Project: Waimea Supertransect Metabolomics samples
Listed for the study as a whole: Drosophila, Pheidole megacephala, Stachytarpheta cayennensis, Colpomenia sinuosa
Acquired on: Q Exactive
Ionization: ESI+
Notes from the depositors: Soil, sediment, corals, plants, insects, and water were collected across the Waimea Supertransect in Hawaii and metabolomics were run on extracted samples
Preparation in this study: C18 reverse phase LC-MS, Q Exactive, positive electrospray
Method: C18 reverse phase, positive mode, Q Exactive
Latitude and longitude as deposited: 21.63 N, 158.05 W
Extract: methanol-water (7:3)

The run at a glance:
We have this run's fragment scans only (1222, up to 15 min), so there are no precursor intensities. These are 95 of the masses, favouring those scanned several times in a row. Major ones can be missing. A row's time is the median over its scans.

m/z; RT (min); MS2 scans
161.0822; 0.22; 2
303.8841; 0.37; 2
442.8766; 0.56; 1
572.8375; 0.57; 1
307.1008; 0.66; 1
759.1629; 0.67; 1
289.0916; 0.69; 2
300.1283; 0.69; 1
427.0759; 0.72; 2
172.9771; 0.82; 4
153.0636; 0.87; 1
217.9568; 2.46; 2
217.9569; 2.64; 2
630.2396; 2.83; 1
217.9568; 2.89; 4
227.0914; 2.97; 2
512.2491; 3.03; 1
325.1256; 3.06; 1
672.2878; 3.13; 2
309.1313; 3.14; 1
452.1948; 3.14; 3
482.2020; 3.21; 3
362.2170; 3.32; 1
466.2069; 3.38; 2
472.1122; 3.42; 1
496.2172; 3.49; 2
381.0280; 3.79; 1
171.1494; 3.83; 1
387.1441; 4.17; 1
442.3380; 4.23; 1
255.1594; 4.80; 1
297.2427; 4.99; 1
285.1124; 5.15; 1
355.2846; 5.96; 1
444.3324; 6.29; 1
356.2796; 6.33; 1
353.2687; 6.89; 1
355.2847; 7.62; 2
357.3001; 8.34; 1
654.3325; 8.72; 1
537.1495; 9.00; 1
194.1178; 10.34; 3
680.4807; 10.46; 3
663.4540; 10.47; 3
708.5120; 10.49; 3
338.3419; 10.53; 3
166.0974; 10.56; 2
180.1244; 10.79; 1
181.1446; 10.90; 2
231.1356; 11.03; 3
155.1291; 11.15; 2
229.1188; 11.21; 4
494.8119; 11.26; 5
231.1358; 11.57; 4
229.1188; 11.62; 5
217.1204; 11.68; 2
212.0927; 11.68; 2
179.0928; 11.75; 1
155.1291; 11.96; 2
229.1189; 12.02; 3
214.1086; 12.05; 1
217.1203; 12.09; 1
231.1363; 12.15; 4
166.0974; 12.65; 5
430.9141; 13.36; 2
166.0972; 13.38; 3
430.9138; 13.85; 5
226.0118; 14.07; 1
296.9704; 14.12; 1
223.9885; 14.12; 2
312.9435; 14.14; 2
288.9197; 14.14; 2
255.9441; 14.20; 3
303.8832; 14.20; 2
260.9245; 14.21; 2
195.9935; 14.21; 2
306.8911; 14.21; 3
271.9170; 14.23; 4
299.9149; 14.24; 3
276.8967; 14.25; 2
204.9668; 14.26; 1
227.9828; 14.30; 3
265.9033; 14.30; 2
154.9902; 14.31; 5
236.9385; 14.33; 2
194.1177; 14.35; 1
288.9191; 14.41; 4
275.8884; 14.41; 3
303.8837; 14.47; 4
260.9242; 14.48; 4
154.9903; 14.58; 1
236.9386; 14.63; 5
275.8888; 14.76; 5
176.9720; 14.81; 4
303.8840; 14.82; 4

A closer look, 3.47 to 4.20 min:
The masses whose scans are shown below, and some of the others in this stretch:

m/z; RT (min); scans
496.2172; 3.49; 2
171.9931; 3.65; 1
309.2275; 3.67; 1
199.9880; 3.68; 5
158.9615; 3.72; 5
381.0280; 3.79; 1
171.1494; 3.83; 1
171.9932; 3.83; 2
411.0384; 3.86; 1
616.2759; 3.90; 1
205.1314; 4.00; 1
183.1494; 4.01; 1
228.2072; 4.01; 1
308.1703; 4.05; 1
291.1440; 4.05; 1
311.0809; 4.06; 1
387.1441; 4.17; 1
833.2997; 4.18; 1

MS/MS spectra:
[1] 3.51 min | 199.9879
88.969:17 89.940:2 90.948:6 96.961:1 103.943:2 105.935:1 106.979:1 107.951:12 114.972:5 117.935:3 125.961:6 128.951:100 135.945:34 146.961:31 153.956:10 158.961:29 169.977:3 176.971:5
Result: Reads as inorganic or metal-containing ion.

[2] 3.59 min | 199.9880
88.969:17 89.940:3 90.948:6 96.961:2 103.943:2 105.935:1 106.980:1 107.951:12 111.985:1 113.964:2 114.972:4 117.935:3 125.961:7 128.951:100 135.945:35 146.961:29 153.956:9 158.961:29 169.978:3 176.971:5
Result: Reads as inorganic or metal-containing ion.

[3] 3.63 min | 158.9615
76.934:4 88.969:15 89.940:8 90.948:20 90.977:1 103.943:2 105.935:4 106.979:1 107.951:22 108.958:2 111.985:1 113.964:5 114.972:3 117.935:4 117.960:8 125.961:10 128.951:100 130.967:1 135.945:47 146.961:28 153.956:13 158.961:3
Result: Reads as salt cluster ion.

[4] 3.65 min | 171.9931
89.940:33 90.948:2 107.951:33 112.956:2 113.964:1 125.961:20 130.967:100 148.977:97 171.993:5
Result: Reads as inorganic or metal-containing ion.

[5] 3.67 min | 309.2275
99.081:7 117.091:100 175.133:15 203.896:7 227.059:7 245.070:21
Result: Likely formula C15H32O6 ([M+H]+, ion C15H33O6+).
Chance of each structure for C15H32O6 [M+H]+: PPG (5), CC(O)COC(C)COC(C)COC(C)COC(C)CO 0.19; OCCCOCCCOCCCOCCCOCCCO 0.10; CC(O)COCC(C)OC(C)COCC(C)OC(C)CO 0.08; CC(O)COC(C)COCC(C)OCC(C)OCC(C)O 0.05; CC(O)COCC(C)OCC(C)OCC(C)OCC(C)O (in silico) 0.03; something else 0.55
Assigned peaks: 99.081 C6H11O+; 117.091 C6H13O2+; 175.133 C9H19O3+

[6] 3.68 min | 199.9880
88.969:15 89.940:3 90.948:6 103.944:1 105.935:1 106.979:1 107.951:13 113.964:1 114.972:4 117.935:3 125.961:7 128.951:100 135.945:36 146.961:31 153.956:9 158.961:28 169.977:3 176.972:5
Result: Reads as inorganic or metal-containing ion.

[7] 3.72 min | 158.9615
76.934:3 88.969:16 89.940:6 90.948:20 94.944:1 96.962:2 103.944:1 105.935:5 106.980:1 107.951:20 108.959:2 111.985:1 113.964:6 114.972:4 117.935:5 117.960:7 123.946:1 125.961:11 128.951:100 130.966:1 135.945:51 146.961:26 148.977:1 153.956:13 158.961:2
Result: Reads as salt cluster ion.

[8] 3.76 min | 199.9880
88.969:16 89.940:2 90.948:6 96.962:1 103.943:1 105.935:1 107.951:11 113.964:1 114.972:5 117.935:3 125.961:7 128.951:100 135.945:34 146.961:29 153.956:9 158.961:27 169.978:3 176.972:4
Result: Reads as inorganic or metal-containing ion.

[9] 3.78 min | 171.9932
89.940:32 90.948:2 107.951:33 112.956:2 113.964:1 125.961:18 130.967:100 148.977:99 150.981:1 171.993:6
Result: Reads as inorganic or metal-containing ion.

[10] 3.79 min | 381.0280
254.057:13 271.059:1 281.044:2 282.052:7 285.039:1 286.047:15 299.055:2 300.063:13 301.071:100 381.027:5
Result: Likely formula C16H12O9S ([M+H]+, ion C16H13O9S+).
Assigned peaks: 254.057 C15H10O4+•; 286.047 C15H10O6+•; 300.063 C16H12O6+•; 301.071 C16H13O6+ loss of SO3; 381.027 C16H13O9S+ precursor

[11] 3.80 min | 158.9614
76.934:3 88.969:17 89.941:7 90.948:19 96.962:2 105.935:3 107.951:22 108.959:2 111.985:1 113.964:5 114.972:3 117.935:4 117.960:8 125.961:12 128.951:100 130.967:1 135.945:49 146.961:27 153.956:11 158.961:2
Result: Reads as salt cluster ion.

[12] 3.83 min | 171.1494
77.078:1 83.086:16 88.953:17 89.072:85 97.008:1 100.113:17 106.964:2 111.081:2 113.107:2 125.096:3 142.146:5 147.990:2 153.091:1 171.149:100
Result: Likely formula C9H18N2O ([M+H]+, ion C9H19N2O+).
Chance of each structure for C9H18N2O [M+H]+: 2-amino-N-cyclohexylpropanamide, CC(N)C(=O)NC1CCCCC1 0.06; 2-(methylamino)-N-(1-methylcyclopentyl)acetamide, CNCC(=O)NC1(C)CCCC1 0.04; 1-Cyclohexyl-3-ethylurea, CCNC(=O)NC1CCCCC1 0.04; something else 0.86
Assigned peaks: 83.086 C6H11+ loss of C3H8N2O; 89.072 C3H9N2O+ loss of C6H10; 100.113 C6H14N+ loss of C3H5NO; 171.149 C9H19N2O+ precursor

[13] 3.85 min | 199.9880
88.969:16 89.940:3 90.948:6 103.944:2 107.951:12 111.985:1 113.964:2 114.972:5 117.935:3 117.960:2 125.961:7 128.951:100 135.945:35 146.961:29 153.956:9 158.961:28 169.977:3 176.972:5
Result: Reads as inorganic or metal-containing ion.

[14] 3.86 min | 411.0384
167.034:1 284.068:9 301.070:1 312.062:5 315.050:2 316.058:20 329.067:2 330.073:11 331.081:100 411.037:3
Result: Tentatively Rhamnazin 3-O-sulfate, COc1cc(O)c2c(=O)c(OS(=O)(=O)O)c(-c3ccc(O)c(OC)c3)oc2c1 or a related isomer (C17H14O10S, [M+H]+). Class: Flavonoids.
Assigned peaks: 331.081 C17H15O7+ loss of SO3; 411.037 C17H15O10S+ precursor

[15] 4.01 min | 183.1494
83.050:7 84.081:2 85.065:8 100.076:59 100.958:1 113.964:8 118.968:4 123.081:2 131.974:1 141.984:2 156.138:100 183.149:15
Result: The ion is C10H19N2O+.
Assigned peaks: 83.050 C5H7O+; 85.065 C5H9O+ loss of C5H10N2; 100.076 C5H10NO+ loss of C5H9N; 156.138 C9H18NO+ loss of HCN; 183.149 C10H19N2O+ precursor

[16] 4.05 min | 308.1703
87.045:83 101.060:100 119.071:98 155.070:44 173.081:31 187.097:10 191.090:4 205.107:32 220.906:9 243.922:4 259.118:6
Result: The ion is C13H26NO7+.
Assigned peaks: 87.045 C4H7O2+; 101.060 C5H9O2+; 119.071 C5H11O3+; 155.070 C8H11O3+; 173.081 C8H13O4+; 187.097 C9H15O4+; 205.107 C9H17O5+; 259.118 C12H19O6+

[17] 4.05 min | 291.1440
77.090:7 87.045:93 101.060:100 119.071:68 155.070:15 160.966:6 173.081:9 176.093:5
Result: Likely formula C13H22O7 ([M+H]+, ion C13H23O7+).
Chance of each structure for C13H22O7 [M+H]+: COC(=O)CC(C)OC(=O)CC(C)OC(=O)CC(C)O 0.34; something else 0.66
Assigned peaks: 87.045 C4H7O2+; 101.060 C5H9O2+; 119.071 C5H11O3+; 155.070 C8H11O3+; 173.081 C8H13O4+

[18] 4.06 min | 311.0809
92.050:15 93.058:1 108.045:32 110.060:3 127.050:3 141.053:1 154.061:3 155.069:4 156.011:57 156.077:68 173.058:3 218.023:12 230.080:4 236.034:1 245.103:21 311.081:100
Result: Neutral formula C12H14N4O4S ([M+H]+); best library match Sulfadimethoxine, SMILES COc1cc(NS(=O)(=O)c2ccc(N)cc2)nc(OC)n1.
Assigned peaks: 92.050 C6H6N+ from *c1ccc(N)cc1; 108.045 C6H6NO+; 110.060 C6H8NO+; 127.050 C5H7N2O2+; 154.061 C6H8N3O2+ from *Nc1cc(OC)nc(OC)n1; 156.011 C6H6NO2S+ from *S(=O)(=O)c1ccc(N)cc1; 156.077 C6H10N3O2+ from *Nc1cc(OC)nc(OC)n1; 218.023 C6H8N3O4S+ from *S(=O)(=O)Nc1cc(OC)nc(OC)n1; 245.103 C12H13N4O2+ loss of H2O2S; 311.081 C12H15N4O4S+ precursor

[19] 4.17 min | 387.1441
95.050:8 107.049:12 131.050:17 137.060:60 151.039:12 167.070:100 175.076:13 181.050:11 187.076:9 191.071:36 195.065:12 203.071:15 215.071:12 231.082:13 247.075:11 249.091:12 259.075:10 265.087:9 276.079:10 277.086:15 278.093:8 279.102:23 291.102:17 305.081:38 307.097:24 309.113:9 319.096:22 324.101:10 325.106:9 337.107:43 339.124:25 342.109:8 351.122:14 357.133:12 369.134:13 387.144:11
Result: The ion is C21H23O7+.
Assigned peaks: 95.050 C6H7O+; 107.049 C7H7O+; 131.050 C9H7O+; 137.060 C8H9O2+; 151.039 C8H7O3+; 167.070 C9H11O3+; 175.076 C11H11O2+; 181.050 C9H9O4+; 187.076 C12H11O2+; 191.071 C11H11O3+; 195.065 C10H11O4+; 203.071 C12H11O3+; 215.071 C13H11O3+; 249.091 C17H13O2+; 265.087 C17H13O3+; 276.079 C18H12O3+•; 277.086 C18H13O3+; 279.102 C18H15O3+; 291.102 C19H15O3+; 305.081 C19H13O4+; 307.097 C19H15O4+; 309.113 C19H17O4+ loss of C2H6O3; 337.107 C20H17O5+; 339.124 C20H19O5+ loss of CH4O2; 369.134 C21H21O6+ loss of H2O; 387.144 C21H23O7+ precursor

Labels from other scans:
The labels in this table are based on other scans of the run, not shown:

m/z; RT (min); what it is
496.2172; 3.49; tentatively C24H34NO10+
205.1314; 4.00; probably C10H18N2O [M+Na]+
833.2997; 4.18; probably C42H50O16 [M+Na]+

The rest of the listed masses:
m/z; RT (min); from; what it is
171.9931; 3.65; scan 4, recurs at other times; probably an inorganic or metal-containing ion (perhaps background, or a peak's tail)
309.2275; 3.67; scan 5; probably C15H32O6 [M+H]+
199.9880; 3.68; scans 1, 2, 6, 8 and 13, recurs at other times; probably an inorganic or metal-containing ion (perhaps background, or a peak's tail)
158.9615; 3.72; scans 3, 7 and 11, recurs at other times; probably a salt cluster ion (perhaps background, or a peak's tail)
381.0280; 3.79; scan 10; probably C16H12O9S [M+H]+
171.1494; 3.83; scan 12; probably C9H18N2O [M+H]+
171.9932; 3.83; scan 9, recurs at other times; probably an inorganic or metal-containing ion (perhaps background, or a peak's tail)
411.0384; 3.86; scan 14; tentatively Rhamnazin 3-O-sulfate or an isomer, C17H14O10S [M+H]+
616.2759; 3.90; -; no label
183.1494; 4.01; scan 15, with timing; probably [M+H]+ of the molecule that gives 205.1314 (C10H18N2O)
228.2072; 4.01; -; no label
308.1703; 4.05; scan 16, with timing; probably [M+NH4]+ of the molecule that gives 291.1440 (C13H22O7)
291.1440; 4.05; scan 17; probably C13H22O7 [M+H]+
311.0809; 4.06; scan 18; putatively Sulfadimethoxine, C12H14N4O4S [M+H]+, often an added standard
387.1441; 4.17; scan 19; C21H23O7+

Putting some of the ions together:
- At 4.00 min, 2 masses probably come from one molecule, C10H18N2O: 205.1314 [M+Na]+ and 183.1494 [M+H]+.
- At 4.05 min, 2 masses probably come from one molecule, C13H22O7: 291.1440 [M+H]+ and 308.1703 [M+NH4]+.